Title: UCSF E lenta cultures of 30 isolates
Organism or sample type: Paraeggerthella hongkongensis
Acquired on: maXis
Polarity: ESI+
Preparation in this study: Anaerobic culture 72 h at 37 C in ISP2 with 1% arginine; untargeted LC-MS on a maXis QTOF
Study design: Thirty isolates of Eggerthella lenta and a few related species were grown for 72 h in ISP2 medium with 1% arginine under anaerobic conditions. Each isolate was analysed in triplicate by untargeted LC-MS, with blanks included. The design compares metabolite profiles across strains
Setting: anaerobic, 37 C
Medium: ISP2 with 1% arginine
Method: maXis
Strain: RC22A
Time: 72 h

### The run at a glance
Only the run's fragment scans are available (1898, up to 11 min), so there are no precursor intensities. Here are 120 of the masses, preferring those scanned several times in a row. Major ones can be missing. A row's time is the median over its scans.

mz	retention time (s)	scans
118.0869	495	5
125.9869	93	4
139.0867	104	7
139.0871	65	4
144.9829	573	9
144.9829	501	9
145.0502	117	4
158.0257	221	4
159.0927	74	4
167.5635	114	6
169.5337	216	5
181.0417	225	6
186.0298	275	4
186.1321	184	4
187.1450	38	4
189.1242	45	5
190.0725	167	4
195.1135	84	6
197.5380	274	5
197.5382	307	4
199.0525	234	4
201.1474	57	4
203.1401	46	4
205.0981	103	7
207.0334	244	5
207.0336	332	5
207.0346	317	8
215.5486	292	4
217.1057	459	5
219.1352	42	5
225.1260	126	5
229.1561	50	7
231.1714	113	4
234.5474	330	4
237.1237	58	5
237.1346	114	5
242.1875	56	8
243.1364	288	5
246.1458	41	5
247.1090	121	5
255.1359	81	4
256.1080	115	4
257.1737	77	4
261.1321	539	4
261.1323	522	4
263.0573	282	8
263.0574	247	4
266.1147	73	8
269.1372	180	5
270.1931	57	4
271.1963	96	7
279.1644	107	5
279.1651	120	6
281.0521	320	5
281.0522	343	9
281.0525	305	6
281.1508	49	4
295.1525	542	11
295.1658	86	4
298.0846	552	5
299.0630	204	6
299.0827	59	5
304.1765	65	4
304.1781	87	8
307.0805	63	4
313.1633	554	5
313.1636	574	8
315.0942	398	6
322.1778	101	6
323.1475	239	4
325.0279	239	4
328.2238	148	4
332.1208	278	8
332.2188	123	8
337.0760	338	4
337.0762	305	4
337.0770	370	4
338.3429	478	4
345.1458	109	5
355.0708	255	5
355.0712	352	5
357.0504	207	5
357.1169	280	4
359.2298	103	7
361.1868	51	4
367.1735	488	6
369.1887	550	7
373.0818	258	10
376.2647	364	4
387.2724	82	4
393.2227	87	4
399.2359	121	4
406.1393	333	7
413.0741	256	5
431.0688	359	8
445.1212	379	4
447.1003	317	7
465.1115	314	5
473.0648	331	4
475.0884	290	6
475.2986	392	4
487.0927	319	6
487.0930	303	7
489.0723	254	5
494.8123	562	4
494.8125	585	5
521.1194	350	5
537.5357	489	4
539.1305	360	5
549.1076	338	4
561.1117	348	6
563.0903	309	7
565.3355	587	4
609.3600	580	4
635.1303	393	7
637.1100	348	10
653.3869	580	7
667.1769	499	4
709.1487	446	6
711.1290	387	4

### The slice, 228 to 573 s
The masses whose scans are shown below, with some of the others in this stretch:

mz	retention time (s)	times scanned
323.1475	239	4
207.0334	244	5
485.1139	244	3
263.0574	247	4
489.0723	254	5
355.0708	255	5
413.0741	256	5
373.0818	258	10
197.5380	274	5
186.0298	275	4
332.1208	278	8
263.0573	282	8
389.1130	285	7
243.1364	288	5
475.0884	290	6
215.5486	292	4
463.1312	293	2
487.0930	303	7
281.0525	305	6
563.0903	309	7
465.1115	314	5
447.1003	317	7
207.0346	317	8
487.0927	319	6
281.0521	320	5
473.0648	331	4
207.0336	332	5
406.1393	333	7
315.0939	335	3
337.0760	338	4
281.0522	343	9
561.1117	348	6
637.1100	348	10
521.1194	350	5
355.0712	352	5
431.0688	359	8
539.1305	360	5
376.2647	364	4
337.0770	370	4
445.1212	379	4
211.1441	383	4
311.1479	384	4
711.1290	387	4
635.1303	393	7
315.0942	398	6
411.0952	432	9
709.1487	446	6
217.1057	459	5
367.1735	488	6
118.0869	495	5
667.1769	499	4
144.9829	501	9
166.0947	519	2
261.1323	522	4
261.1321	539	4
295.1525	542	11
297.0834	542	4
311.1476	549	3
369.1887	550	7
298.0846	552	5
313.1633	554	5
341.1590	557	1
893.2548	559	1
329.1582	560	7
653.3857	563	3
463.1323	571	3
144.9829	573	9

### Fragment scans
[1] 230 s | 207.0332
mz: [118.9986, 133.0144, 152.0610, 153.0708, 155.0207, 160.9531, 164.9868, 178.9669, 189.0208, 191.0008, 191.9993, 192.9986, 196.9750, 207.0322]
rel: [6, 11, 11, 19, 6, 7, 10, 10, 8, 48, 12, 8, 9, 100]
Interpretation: Neutral losses: C3H6 to 164.9868.

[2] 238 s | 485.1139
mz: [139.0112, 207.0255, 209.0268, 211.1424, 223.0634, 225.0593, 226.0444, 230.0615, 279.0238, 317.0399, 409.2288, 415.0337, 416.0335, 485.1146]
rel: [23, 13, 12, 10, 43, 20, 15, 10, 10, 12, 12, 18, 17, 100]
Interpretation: Tentative composition C23H21F3N2NaO3S+. This ion alone may not settle the call.
Peak assignments:
- 209.0268 C10H9O3S+
- 225.0593 C11H13O3S+
- 415.0337 C18H11F3N2NaO3S+ (loss of C5H10)
- 485.1146 C23H21F3N2NaO3S+ (precursor)

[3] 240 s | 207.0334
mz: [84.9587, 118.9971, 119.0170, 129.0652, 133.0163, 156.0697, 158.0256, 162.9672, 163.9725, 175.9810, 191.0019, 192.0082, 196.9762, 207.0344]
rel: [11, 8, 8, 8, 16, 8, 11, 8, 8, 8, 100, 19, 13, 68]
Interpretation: Unknown.

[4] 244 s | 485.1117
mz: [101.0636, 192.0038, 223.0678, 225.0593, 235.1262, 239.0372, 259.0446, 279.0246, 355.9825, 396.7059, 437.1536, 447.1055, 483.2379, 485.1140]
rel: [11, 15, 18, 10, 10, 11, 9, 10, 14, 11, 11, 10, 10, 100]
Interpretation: Tentative composition C23H21F3N2NaO3S+. This ion alone may not settle the call.
Peak assignments:
- 192.0038 C8H2F3NNa+
- 225.0593 C11H13O3S+
- 485.1140 C23H21F3N2NaO3S+ (precursor)

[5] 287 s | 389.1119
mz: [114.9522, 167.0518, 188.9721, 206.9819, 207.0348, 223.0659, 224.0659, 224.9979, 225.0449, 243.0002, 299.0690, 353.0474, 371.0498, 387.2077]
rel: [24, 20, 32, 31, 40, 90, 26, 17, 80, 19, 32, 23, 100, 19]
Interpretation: Likely siloxane background ion.

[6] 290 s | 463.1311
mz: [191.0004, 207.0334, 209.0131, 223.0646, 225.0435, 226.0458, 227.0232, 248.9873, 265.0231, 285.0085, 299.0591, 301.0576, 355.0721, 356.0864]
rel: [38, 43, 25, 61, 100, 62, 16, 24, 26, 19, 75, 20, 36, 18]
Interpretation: Likely siloxane background ion.

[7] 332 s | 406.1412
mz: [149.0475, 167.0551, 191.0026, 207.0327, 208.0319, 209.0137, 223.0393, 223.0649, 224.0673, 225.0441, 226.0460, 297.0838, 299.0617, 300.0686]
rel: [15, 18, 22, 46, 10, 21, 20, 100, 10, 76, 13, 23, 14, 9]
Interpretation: Likely siloxane background ion.

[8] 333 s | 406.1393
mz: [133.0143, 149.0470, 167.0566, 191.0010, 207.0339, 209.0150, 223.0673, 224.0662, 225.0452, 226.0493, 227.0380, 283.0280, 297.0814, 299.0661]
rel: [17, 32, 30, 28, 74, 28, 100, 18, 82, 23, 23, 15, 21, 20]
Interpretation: Likely siloxane background ion.

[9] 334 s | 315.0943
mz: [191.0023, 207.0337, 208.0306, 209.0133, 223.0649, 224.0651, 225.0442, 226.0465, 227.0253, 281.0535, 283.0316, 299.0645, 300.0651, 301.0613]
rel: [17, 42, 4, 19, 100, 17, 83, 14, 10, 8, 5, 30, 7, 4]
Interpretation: Likely siloxane background ion.

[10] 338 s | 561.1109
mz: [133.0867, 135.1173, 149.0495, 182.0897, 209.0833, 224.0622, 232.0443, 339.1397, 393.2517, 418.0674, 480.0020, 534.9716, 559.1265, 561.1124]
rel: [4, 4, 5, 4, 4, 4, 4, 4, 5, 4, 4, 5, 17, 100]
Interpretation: Fragments with one fitting formula: 135.1173 C10H15+, 133.0867 C6H13O3+. Often a marker: 133.0867 (polyethylene glycol unit); isomers are possible.

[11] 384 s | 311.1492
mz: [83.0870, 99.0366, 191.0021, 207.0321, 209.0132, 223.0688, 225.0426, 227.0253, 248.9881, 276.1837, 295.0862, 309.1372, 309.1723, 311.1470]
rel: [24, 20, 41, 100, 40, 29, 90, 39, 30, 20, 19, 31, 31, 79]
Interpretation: Not annotated.

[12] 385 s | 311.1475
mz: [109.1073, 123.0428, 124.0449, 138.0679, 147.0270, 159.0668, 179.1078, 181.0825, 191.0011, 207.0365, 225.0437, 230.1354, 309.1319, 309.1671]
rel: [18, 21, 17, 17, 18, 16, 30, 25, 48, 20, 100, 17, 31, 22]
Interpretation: Unknown.

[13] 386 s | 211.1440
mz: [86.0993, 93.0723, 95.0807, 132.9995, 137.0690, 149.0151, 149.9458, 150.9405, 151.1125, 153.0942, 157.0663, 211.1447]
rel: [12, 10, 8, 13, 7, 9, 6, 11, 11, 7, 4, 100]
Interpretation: Tentative composition C11H19N2O2+. A better scan would help confirm this.

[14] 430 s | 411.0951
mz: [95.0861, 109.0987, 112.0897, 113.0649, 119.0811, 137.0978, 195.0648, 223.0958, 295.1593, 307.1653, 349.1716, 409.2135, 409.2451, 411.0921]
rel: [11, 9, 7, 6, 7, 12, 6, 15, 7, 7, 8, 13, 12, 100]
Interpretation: Tentative composition C20H15F3N2NaO3+. This ion alone may not settle the call.

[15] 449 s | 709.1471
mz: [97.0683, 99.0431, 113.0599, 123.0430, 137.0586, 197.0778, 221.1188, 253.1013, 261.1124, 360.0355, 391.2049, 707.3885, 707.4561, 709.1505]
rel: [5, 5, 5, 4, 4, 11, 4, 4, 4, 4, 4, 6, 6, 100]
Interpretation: No annotation.

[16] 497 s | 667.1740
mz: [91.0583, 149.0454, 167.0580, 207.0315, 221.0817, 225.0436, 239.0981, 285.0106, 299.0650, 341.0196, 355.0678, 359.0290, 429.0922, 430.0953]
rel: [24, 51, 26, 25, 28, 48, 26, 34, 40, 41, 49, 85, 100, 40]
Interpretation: Likely siloxane background ion.

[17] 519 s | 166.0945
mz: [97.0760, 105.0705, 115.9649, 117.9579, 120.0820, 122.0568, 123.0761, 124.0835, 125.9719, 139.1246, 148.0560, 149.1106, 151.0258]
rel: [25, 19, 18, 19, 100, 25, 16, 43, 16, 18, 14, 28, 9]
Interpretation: Neutral losses: C2H2O to 124.0835. Fragments with one fitting formula: 97.0760 C5H9N2+.

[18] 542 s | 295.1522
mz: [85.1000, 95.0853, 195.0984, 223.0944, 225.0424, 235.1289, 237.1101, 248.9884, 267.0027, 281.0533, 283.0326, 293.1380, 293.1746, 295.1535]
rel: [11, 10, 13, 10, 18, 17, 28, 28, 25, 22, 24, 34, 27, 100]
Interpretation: Tentative composition C14H24NaO5+.

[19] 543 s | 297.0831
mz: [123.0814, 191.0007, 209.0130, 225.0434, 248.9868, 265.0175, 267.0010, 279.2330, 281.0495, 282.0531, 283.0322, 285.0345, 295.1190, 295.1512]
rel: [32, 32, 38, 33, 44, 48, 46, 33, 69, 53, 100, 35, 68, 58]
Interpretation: No annotation.

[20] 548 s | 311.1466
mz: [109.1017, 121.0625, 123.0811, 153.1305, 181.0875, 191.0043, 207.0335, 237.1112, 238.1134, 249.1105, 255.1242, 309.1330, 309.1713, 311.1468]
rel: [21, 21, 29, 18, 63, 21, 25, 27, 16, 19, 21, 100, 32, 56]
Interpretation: Tentative composition C14H24NaO6+. A better scan would help confirm this.

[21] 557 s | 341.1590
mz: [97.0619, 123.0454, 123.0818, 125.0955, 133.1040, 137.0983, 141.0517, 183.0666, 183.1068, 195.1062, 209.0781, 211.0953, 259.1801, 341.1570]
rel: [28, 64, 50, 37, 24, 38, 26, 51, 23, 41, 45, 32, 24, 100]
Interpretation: Tentative composition C15H26NaO7+. This spectrum alone may not be enough to confirm it.

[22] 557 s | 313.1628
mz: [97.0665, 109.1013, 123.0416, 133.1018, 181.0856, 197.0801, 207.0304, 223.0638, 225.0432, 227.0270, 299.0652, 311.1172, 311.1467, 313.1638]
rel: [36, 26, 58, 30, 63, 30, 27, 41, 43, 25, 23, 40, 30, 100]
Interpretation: Tentative composition C14H26NaO6+. This spectrum alone may not be enough to confirm it. Much of the strong signal is not assigned to this ion.

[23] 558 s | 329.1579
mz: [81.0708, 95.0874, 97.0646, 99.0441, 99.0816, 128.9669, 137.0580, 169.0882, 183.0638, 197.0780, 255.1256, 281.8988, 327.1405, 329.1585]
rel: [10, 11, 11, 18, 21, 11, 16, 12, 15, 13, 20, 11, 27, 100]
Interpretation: Tentative composition C14H26NaO7+. This ion alone may not settle the call.

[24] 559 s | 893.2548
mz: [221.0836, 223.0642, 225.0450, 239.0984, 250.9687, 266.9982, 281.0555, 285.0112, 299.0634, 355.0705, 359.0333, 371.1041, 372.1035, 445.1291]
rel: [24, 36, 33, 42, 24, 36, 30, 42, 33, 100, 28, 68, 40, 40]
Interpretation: Likely siloxane background ion. A better scan would help confirm this.

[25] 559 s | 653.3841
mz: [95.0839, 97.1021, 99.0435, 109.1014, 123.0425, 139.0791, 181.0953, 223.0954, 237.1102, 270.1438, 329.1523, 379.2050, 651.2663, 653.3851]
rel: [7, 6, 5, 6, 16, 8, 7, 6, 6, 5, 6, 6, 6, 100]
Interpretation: Fragments with one fitting formula: 109.1014 C8H13+, 97.1021 C7H13+.

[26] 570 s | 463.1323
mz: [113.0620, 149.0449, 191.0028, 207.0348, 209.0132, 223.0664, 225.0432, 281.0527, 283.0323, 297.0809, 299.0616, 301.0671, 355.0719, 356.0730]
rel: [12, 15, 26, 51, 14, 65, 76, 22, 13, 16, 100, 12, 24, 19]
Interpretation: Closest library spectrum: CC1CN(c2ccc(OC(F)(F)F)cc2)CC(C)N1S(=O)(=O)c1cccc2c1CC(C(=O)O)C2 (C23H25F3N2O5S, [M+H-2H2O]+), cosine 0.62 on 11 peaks; too weak to name it.

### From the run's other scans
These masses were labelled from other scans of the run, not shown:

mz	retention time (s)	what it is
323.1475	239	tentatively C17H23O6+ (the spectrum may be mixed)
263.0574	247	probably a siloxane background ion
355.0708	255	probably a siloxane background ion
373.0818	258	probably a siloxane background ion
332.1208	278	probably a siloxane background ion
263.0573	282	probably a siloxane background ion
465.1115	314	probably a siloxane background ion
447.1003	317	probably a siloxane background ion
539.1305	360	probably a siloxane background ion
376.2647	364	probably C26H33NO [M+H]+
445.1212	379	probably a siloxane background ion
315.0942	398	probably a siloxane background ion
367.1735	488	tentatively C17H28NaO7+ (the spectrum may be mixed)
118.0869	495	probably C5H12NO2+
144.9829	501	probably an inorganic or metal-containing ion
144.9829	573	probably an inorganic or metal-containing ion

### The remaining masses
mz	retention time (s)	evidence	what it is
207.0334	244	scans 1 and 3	unassigned
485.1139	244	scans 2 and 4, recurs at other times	tentatively C23H21F3N2NaO3S+ (perhaps background, or a peak's tail)
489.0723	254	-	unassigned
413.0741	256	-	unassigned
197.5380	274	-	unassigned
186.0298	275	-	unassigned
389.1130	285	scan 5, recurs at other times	probably a siloxane background ion (perhaps background, or a peak's tail)
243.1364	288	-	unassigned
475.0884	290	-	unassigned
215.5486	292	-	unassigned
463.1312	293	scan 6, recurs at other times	probably a siloxane background ion (perhaps background, or a peak's tail)
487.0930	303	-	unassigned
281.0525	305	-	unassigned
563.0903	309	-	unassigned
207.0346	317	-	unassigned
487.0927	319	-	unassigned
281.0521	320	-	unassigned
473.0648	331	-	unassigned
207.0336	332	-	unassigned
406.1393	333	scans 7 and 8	probably a siloxane background ion
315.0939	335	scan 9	probably a siloxane background ion
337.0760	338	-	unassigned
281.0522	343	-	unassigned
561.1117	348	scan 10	unassigned
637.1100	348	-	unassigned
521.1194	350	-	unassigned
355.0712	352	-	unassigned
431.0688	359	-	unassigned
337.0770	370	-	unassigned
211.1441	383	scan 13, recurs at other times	tentatively C11H19N2O2+ (perhaps background, or a peak's tail)
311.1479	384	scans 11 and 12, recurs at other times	unassigned (perhaps background, or a peak's tail)
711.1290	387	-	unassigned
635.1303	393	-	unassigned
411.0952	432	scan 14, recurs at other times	tentatively C20H15F3N2NaO3+ (perhaps background, or a peak's tail)
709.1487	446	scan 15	unassigned
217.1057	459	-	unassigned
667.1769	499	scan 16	probably a siloxane background ion
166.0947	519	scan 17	unassigned
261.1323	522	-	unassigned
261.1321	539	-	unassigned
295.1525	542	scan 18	tentatively C14H24NaO5+
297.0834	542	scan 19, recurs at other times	unassigned (perhaps background, or a peak's tail)
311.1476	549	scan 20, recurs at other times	tentatively C14H24NaO6+ (perhaps background, or a peak's tail)
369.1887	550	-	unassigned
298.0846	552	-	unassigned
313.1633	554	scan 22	tentatively C14H26NaO6+ (the spectrum may be mixed)
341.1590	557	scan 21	tentatively C15H26NaO7+
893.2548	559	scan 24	probably a siloxane background ion
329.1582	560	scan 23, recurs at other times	tentatively C14H26NaO7+ (perhaps background, or a peak's tail)
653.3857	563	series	likely an ethoxylated polymer, one of a series with steps of C2H4O
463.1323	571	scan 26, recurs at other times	unassigned (perhaps background, or a peak's tail)